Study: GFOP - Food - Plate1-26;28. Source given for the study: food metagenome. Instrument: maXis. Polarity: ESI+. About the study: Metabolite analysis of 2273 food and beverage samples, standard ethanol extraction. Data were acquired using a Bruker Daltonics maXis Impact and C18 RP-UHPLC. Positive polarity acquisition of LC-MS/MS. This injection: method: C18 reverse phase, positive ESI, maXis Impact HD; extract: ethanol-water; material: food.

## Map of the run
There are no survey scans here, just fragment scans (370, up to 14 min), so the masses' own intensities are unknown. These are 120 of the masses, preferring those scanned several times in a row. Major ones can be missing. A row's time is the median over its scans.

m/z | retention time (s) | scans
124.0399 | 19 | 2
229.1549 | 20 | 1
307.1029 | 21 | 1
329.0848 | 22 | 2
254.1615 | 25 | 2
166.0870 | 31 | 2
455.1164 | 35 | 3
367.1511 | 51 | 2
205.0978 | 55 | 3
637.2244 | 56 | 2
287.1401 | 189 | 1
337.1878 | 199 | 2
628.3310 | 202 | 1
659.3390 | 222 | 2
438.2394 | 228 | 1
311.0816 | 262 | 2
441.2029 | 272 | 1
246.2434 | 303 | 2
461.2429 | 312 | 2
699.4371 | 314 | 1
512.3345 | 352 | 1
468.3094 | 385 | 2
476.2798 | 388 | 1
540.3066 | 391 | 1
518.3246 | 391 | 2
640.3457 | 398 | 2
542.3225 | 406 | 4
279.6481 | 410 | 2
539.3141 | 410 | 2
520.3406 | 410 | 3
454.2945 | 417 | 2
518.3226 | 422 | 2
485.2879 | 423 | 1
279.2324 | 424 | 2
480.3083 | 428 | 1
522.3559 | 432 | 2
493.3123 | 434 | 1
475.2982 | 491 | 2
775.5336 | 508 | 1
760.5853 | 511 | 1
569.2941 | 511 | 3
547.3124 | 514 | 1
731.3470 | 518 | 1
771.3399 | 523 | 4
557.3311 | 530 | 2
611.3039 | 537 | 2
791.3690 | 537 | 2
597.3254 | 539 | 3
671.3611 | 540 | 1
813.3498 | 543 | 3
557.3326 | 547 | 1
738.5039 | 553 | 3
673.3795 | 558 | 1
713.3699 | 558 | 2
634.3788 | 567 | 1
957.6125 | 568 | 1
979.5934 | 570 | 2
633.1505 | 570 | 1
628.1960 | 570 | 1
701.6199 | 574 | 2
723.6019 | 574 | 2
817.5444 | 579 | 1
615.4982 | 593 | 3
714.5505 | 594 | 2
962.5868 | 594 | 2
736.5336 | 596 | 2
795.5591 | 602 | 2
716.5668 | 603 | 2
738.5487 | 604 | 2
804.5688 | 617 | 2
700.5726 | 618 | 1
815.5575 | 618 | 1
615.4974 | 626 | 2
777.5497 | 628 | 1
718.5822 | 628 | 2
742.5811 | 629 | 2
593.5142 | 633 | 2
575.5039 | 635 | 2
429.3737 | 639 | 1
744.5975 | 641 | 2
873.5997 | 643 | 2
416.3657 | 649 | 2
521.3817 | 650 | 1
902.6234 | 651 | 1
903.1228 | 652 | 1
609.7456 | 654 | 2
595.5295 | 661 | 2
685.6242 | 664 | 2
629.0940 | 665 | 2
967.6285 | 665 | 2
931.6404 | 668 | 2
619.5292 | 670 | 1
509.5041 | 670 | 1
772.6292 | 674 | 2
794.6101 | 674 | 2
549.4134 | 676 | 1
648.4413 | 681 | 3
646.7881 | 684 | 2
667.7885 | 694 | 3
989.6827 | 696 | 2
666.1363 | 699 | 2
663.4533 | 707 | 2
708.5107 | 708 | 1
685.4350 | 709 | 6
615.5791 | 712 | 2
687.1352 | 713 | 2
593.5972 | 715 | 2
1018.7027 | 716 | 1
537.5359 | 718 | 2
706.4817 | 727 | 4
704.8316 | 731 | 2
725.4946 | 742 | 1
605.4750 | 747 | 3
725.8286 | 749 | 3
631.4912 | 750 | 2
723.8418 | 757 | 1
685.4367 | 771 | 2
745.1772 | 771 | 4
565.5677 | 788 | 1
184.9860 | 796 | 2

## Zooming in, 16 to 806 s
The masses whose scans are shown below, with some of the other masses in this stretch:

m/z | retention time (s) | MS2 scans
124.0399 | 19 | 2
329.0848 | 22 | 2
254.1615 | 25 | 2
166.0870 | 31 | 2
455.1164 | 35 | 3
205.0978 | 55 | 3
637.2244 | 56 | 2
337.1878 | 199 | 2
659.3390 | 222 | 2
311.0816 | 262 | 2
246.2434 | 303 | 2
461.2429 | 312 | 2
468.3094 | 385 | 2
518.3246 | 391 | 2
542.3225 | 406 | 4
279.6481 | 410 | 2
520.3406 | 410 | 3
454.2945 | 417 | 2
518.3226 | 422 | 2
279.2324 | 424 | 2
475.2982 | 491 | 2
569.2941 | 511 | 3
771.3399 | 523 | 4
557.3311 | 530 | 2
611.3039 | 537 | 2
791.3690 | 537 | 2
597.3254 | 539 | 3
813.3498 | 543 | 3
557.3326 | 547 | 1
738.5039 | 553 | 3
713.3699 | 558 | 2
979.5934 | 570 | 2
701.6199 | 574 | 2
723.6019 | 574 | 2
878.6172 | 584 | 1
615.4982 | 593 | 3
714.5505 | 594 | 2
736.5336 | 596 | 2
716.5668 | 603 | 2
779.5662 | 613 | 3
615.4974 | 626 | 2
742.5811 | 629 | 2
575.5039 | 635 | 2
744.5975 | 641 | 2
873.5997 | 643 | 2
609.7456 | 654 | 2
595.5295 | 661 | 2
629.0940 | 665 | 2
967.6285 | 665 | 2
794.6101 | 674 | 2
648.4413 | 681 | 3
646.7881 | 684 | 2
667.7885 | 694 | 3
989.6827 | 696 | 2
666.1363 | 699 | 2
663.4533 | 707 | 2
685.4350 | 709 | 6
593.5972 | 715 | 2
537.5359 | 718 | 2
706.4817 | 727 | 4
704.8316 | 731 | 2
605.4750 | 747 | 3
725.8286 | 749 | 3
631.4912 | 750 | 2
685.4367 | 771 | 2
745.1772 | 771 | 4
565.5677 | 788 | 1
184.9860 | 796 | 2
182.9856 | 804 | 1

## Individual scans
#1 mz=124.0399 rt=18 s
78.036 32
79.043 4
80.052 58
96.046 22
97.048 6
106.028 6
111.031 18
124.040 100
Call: Best ion formula, uncertain: C6H6NO2+. May be an in-source fragment.

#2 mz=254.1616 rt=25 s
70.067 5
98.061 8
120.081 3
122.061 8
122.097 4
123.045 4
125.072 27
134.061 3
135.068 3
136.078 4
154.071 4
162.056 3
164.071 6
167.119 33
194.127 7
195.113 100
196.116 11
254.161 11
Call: [M+H]+ of C11H19N5O2; a weak lead is Verpacamide A, NC(N)=NCCCC1NC(=O)C2CCCN2C1=O or something close to it. Likely class: Carboxylic acids and derivatives.
Peak formulas, by exact mass: 98.061 = C5H8NO+; 122.061 = C7H8NO+; 125.072 = C6H9N2O+; 164.071 = C9H10NO2+ (C2H10N4 lost); 167.119 = C9H15N2O+ (C2H5N3O lost); 195.113 = C10H15N2O2+ (CH5N3 lost); 254.161 = C11H20N5O2+ precursor

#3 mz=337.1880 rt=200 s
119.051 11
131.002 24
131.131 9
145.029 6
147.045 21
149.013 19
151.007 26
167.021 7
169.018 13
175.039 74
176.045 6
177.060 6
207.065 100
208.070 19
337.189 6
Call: Tentatively Sinapoylagmatine, COc1cc(C=CC(=O)NCCCCN=C(N)N)cc(OC)c1O (C16H24N4O4, [M+H]+). Likely class: Cinnamic acids and derivatives.
Peak formulas, by exact mass: 119.051 = C8H7O+; 145.029 = C9H5O2+; 147.045 = C9H7O2+; 167.021 = C5H3N4O3+; 175.039 = C10H7O3+; 207.065 = C11H11O4+; 337.189 = C16H25N4O4+ precursor
Ranked candidates for C16H24N4O4 [M+H]+: 0.63 Sinapoylagmatine, COc1cc(C=CC(=O)NCCCCN=C(N)N)cc(OC)c1O; 0.37 not listed

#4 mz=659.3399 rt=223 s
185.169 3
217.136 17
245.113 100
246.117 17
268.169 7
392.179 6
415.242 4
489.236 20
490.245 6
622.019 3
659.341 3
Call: Likely CC(NC(=O)C(N)C(C)C)C(=O)N1CCCC1C(=O)NC(Cc1ccccc1)C(=O)N1CCCC1C(=O)NC(CCC(=O)O)C(=O)O or a close isomer (C32H46N6O9, [M+H]+). Likely class: Carboxylic acids and derivatives.
Peak formulas, by exact mass: 245.113 = C10H17N2O5+; 392.179 = C14H26N5O8+; 489.236 = C24H33N4O7+; 490.245 = C26H36NO8+; 659.341 = C32H47N6O9+ precursor

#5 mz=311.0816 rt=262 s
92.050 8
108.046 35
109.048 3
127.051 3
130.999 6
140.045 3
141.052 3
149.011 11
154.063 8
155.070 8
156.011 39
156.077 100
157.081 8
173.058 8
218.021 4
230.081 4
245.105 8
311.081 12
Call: [M+H]+ of C12H14N4O4S, probably Sulfadimethoxine, COc1cc(NS(=O)(=O)c2ccc(N)cc2)nc(OC)n1. Likely class: Benzene and substituted derivatives.
Peak formulas, by exact mass: 92.050 = C6H6N+; 156.011 = C6H6NO2S+; 156.077 = C6H10N3O2+; 245.105 = C12H13N4O2+ (H2O2S lost); 311.081 = C12H15N4O4S+ precursor
Ranked candidates for C12H14N4O4S [M+H]+: 0.78 Sulfadimethoxine, COc1cc(NS(=O)(=O)c2ccc(N)cc2)nc(OC)n1; 0.09 sulphamoprine, COc1cc(OC)nc(NS(=O)(=O)c2ccc(N)cc2)n1; 0.05 Sulfadoxine, COc1ncnc(NS(=O)(=O)c2ccc(N)cc2)c1OC; 0.08 not listed

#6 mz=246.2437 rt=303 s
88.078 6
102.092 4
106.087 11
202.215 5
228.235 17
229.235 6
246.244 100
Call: Ion formula C14H32NO2+; adduct and structure open. A better scan would help confirm this.

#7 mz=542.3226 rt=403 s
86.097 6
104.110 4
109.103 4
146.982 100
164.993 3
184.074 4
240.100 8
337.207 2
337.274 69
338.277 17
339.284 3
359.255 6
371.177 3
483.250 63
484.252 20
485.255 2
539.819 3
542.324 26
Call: C26H50NNaO7P+; most likely C26H50NO7P as [M+Na]+. No structure assigned. Likely class: Glycerophospholipids.
Peak formulas, by exact mass: 86.097 = C5H12N+; 146.982 = C2H5NaO4P+; 337.274 = C21H37O3+; 483.250 = C23H41NaO7P+ (C3H9N lost); 542.324 = C26H50NNaO7P+ precursor

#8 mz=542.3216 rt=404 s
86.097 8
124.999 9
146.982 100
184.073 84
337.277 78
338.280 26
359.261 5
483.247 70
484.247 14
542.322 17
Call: C26H50NNaO7P+; most likely C26H50NO7P as [M+Na]+. No structure assigned. Likely class: Glycerophospholipids.
Peak formulas, by exact mass: 86.097 = C5H12N+; 146.982 = C2H5NaO4P+; 542.322 = C26H50NNaO7P+ precursor

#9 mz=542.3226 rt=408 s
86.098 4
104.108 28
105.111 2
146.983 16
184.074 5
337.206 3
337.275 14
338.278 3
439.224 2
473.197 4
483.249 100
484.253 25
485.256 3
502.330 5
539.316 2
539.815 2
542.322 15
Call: Likely the lipid LPC 18:2 (C26H50NO7P, [M+Na]+). A better scan would help confirm this.
Peak formulas, by exact mass: 104.108 = C5H14NO+; 146.983 = C2H5NaO4P+; 337.275 = C21H37O3+; 483.249 = C23H41NaO7P+ (C3H9N lost)

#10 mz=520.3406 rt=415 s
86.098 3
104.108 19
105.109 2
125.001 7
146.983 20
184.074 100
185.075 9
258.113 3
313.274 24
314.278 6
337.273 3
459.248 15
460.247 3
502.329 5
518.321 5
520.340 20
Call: Elutes with scan 9, and together they fit one molecule, C26H50NO7P, as [M+Na]+ there and [M+H]+ here. The ion is then C26H51NO7P+.
Peak formulas, by exact mass: 104.108 = C5H14NO+; 184.074 = C5H15NO4P+; 313.274 = C19H37O3+; 520.340 = C26H51NO7P+ precursor

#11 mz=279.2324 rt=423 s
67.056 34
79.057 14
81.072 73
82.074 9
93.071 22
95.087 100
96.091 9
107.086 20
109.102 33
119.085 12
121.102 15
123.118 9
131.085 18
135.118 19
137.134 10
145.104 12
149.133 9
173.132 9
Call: Ion formula C18H31O2+; adduct and structure open. A better scan would help confirm this. Much of the strong signal is not assigned to this ion.

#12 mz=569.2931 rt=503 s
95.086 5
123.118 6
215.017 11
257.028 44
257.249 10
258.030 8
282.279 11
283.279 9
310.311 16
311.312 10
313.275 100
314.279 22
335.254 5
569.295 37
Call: Best ion formula, uncertain: C27H46NaO11+.
Peak formulas, by exact mass: 95.086 = C7H11+; 123.118 = C9H15+; 215.017 = C6H8NaO7+; 257.028 = C8H10NaO8+; 257.249 = C16H33O2+; 313.275 = C19H37O3+; 569.295 = C27H46NaO11+ precursor
Ranked candidates for C27H46O11 [M+Na]+: 0.33 CCCCCCCCCCCCCCCC(=O)OCC(O)COC(=O)C(OC(C)=O)C(OC(C)=O)C(=O)O; 0.07 CCCCCCCCCCCCCCCC(=O)OCC(CO)OC(=O)C(OC(C)=O)C(OC(C)=O)C(=O)O; 0.60 not listed

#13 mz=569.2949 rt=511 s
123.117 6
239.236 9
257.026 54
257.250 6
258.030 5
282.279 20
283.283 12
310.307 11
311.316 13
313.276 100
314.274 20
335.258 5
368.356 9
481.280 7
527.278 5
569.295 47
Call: Ion formula C27H46NaO11+; adduct and structure open. A better scan would help confirm this.

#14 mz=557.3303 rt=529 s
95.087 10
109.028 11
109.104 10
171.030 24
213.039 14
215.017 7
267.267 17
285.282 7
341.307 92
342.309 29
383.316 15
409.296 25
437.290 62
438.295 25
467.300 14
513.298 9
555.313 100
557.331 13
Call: By mass alone: 171.030 C7H7O5+.

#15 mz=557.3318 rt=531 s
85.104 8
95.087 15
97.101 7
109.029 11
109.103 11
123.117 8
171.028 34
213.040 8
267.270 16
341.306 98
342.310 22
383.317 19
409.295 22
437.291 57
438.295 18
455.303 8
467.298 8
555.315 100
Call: C29H49O10+; most likely C29H48O10 as [M+H]+. No structure assigned.
Peak formulas, by exact mass: 97.101 = C7H13+; 109.029 = C6H5O2+; 123.117 = C9H15+; 213.040 = C9H9O6+; 267.270 = C18H35O+; 341.306 = C21H41O3+; 383.317 = C23H43O4+; 409.295 = C24H41O5+; 437.291 = C25H41O6+; 455.303 = C25H43O7+
Ranked candidates for C29H50O11 [M+H-H2O]+: 0.08 CCCCCCCCCCCCCCCCCC(=O)OCC(O)COC(=O)C(OC(C)=O)C(OC(C)=O)C(=O)O; 0.04 CCCCCCCCCCCCCCCCCC(=O)OCC(CO)OC(=O)C(OC(C)=O)C(OC(C)=O)C(=O)O; 0.88 not listed

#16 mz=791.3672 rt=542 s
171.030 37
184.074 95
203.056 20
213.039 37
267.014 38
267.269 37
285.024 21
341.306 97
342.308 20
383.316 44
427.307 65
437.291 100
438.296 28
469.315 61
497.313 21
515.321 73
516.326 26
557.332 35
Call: By mass alone: 171.030 C7H7O5+.

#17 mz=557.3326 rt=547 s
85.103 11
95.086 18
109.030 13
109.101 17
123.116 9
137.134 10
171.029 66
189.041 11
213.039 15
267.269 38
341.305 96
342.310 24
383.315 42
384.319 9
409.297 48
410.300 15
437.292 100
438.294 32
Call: C29H49O10+; most likely C29H48O10 as [M+H]+. No structure assigned.
Peak formulas, by exact mass: 95.086 = C7H11+; 109.101 = C8H13+; 123.116 = C9H15+; 137.134 = C10H17+; 171.029 = C7H7O5+; 267.269 = C18H35O+; 341.305 = C21H41O3+; 383.315 = C23H43O4+; 409.297 = C24H41O5+; 437.292 = C25H41O6+
Ranked candidates for C29H50O11 [M+H-H2O]+: 0.08 CCCCCCCCCCCCCCCCCC(=O)OCC(O)COC(=O)C(OC(C)=O)C(OC(C)=O)C(=O)O; 0.04 CCCCCCCCCCCCCCCCCC(=O)OCC(CO)OC(=O)C(OC(C)=O)C(OC(C)=O)C(=O)O; 0.88 not listed

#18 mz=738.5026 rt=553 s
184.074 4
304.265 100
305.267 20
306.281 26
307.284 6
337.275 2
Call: A weak lead: PE 34:2, C39H74NO8P, [M+Na]+. This ion alone may not settle the call.
Peak formulas, by exact mass: 304.265 = C20H34NO+; 306.281 = C20H36NO+

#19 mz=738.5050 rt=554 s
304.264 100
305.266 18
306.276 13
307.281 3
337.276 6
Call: [M+H]+ of C41H72NO8P; a weak lead is LNAPE 36:5|LNAPE 18:2/N-18:3, CCC=CCC=CCC=CCCCCCCCC(=O)NCCOP(=O)(O)OCC(O)COC(=O)CCCCCCCC=CCC=CCCCCC or something close to it. Likely class: Glycerophospholipids.
Peak formulas, by exact mass: 304.264 = C20H34NO+; 337.276 = C21H37O3+

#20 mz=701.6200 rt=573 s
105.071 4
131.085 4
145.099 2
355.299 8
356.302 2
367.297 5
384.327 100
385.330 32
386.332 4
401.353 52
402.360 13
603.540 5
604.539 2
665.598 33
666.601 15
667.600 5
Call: Best ion formula, uncertain: C44H81N2O4+. Likely class: Fatty Acyls.
Peak formulas, by exact mass: 367.297 = C21H39N2O3+; 384.327 = C26H42NO+; 401.353 = C26H45N2O+; 665.598 = C44H77N2O2+ (2 H2O lost)
Ranked candidates for C44H80N2O4 [M+H]+: 0.28 CCCCCCC(O)CCCCCCCCCCC(=O)NCc1cccc(CNC(=O)CCCCCCCCCCC(O)CCCCCC)c1; 0.17 CCCCCCC(O)CCCCCCCCCCC(=O)NCc1ccc(CNC(=O)CCCCCCCCCCC(O)CCCCCC)cc1; 0.03 CCCCCCCC(O)CCCCCCCCCC(=O)NCc1cccc(CNC(=O)CCCCCCCCCC(O)CCCCCCC)c1; 0.52 not listed

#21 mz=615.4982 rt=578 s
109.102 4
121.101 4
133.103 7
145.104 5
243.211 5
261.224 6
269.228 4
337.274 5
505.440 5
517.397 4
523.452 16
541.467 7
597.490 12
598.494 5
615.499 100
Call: C39H67O5+; most likely C39H66O5 as [M+H]+. No structure assigned.
Peak formulas, by exact mass: 109.102 = C8H13+; 243.211 = C18H27+; 269.228 = C20H29+; 337.274 = C21H37O3+; 523.452 = C36H59O2+ (C3H8O3 lost); 597.490 = C39H65O4+ (H2O lost); 615.499 = C39H67O5+ precursor

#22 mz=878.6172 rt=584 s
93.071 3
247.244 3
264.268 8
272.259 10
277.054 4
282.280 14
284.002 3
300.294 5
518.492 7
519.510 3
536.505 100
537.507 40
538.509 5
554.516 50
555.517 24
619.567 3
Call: A weak lead: Hex2Cer 34:1;O3, C46H87NO14, [M+H]+.
Peak formulas, by exact mass: 272.259 = C16H34NO2+; 282.280 = C18H36NO+; 536.505 = C34H66NO3+; 554.516 = C34H68NO4+

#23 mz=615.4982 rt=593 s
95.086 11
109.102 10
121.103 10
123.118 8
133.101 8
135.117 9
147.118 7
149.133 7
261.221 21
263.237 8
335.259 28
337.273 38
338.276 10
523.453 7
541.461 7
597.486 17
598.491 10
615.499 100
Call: Ion formula C39H67O5+; adduct and structure open. Likely class: Glycerolipids.
Peak formulas, by exact mass: 95.086 = C7H11+; 109.102 = C8H13+; 133.101 = C10H13+; 135.117 = C10H15+; 147.118 = C11H15+; 149.133 = C11H17+; 261.221 = C18H29O+; 263.237 = C18H31O+; 335.259 = C21H35O3+; 523.453 = C36H59O2+ (C3H8O3 lost); 615.499 = C39H67O5+ precursor

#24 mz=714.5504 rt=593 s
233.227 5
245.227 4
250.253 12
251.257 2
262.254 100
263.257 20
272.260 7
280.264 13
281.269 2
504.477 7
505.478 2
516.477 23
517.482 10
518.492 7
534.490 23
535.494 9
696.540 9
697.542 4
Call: A weak lead: HexCer 34:2;O3, C40H75NO9, [M+H]+.
Peak formulas, by exact mass: 233.227 = C17H29+; 245.227 = C18H29+; 250.253 = C17H32N+; 262.254 = C18H32N+; 272.260 = C16H34NO2+; 280.264 = C18H34NO+; 504.477 = C33H62NO2+; 534.490 = C34H64NO3+; 696.540 = C40H74NO8+ (H2O lost)

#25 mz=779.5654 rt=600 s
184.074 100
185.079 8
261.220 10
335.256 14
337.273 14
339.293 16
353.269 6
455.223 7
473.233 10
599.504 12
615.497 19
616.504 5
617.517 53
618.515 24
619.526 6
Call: Best ion formula, uncertain: C42H81N2NaO7P+. This ion alone may not settle the call.
Peak formulas, by exact mass: 261.220 = C16H30NaO+; 337.273 = C19H38NaO3+

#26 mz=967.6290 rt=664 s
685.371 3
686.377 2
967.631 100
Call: Likely the lipid PI 44:6 (C53H91O13P, [M+H]+). A better scan would help confirm this.
Peak formulas, by exact mass: 685.371 = C35H58O11P+; 967.631 = C53H92O13P+ precursor

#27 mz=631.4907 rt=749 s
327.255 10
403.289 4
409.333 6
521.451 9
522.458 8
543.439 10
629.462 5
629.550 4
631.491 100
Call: Ion formula C37H68NaO6+; adduct and structure open. A better scan would help confirm this.

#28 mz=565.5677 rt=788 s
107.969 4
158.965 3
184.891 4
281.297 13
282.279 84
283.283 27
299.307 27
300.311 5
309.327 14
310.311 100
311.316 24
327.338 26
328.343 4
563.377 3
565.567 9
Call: Likely N-[2-(hexadecanoylamino)ethyl]octadecanamide, CCCCCCCCCCCCCCCCCC(=O)NCCNC(=O)CCCCCCCCCCCCCCC or a close isomer (C36H72N2O2, [M+H]+). Likely class: Fatty Acyls.
Peak formulas, by exact mass: 281.297 = C18H37N2+; 282.279 = C18H36NO+; 299.307 = C18H39N2O+; 309.327 = C20H41N2+; 310.311 = C20H40NO+; 327.338 = C20H43N2O+; 565.567 = C36H73N2O2+ precursor

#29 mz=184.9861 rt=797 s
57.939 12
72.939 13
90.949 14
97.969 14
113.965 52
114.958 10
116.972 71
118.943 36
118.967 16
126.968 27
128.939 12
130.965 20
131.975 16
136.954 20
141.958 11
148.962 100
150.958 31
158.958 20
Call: Reads as inorganic or metal-containing ion.

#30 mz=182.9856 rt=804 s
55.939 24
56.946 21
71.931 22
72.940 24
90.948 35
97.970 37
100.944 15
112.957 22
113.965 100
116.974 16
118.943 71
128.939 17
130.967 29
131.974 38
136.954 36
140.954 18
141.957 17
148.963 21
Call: Reads as inorganic or metal-containing ion.

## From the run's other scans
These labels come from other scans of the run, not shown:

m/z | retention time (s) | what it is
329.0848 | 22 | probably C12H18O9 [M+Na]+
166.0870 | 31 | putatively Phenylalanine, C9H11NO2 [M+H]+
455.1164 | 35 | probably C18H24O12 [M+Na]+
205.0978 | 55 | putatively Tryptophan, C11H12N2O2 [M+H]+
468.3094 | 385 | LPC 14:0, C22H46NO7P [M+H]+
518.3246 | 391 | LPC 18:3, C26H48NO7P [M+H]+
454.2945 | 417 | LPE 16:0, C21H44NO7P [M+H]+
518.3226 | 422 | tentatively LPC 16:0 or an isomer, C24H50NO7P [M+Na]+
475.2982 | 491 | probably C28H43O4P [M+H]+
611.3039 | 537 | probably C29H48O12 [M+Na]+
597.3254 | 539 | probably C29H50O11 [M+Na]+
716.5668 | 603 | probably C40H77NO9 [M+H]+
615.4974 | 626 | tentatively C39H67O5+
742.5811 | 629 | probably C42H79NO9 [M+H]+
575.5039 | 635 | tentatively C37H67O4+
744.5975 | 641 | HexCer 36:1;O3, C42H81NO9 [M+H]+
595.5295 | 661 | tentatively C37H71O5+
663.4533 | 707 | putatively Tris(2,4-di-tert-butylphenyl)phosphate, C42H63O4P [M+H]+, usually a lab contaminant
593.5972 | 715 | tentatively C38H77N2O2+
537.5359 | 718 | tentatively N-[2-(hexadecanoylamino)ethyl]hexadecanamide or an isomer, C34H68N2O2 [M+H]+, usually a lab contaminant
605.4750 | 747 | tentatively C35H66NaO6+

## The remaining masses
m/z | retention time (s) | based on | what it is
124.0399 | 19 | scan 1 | tentatively C6H6NO2+
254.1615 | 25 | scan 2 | tentatively Verpacamide A or an isomer, C11H19N5O2 [M+H]+
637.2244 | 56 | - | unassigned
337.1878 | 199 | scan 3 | tentatively Sinapoylagmatine, C16H24N4O4 [M+H]+
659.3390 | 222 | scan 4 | likely CC(NC(=O)C(N)C(C)C)C(=O)N1CCCC1C(=O)NC(Cc1ccccc1)C(=O)N1CCCC1C(=O)NC(CCC(=O)O)C(=O)O or an isomer, C32H46N6O9 [M+H]+
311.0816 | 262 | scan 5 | likely Sulfadimethoxine, C12H14N4O4S [M+H]+, often an added standard
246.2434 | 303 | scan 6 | probably C14H32NO2+
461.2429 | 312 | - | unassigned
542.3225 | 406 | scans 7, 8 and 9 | likely LPC 18:2, C26H50NO7P [M+Na]+
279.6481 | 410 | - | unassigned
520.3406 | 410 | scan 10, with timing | probably [M+H]+ of the molecule that gives 542.3225 (likely LPC 18:2)
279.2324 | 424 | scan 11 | probably C18H31O2+ (the spectrum may be mixed)
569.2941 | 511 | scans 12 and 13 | tentatively C27H46NaO11+
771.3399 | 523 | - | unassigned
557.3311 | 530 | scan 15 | probably C29H48O10 [M+H]+
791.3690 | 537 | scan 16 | unassigned
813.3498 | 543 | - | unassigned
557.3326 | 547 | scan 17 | probably C29H48O10 [M+H]+
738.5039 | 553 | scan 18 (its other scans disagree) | tentatively PE 34:2, C39H74NO8P [M+Na]+
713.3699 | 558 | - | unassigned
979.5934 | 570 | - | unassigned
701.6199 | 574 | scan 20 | tentatively C44H81N2O4+
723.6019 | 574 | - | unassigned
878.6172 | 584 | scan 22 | tentatively Hex2Cer 34:1;O3, C46H87NO14 [M+H]+
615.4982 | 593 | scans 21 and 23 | probably C39H66O5 [M+H]+
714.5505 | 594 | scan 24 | tentatively HexCer 34:2;O3, C40H75NO9 [M+H]+
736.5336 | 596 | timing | probably [M+Na]+ of the molecule that gives 714.5505 (tentatively HexCer 34:2;O3)
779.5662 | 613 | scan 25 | tentatively C42H81N2NaO7P+
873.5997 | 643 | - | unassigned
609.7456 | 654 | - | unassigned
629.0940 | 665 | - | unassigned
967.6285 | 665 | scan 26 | likely PI 44:6, C53H91O13P [M+H]+
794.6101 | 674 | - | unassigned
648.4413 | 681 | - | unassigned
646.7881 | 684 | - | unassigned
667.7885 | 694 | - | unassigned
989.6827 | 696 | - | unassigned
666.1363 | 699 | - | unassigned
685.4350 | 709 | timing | probably [M+Na]+ of the molecule that gives 663.4533 (putatively Tris(2,4-di-tert-butylphenyl)phosphate), usually a lab contaminant
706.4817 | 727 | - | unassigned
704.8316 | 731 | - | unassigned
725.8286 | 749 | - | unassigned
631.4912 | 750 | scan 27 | probably C37H68NaO6+
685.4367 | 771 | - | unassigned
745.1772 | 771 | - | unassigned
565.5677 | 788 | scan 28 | likely N-[2-(hexadecanoylamino)ethyl]octadecanamide or an isomer, C36H72N2O2 [M+H]+, usually a lab contaminant
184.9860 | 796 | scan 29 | probably an inorganic or metal-containing ion
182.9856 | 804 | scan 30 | probably an inorganic or metal-containing ion

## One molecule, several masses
- At 406 s, 2 masses probably come from one molecule, likely LPC 18:2 (C26H50NO7P): 542.3225 [M+Na]+ and 520.3406 [M+H]+.
- At 594 s, 2 masses probably come from one molecule, tentatively HexCer 34:2;O3 (C40H75NO9): 714.5505 [M+H]+ and 736.5336 [M+Na]+.
- At 707 s, 2 masses probably come from one molecule, putatively Tris(2,4-di-tert-butylphenyl)phosphate (C42H63O4P), usually a lab contaminant: 663.4533 [M+H]+ and 685.4350 [M+Na]+.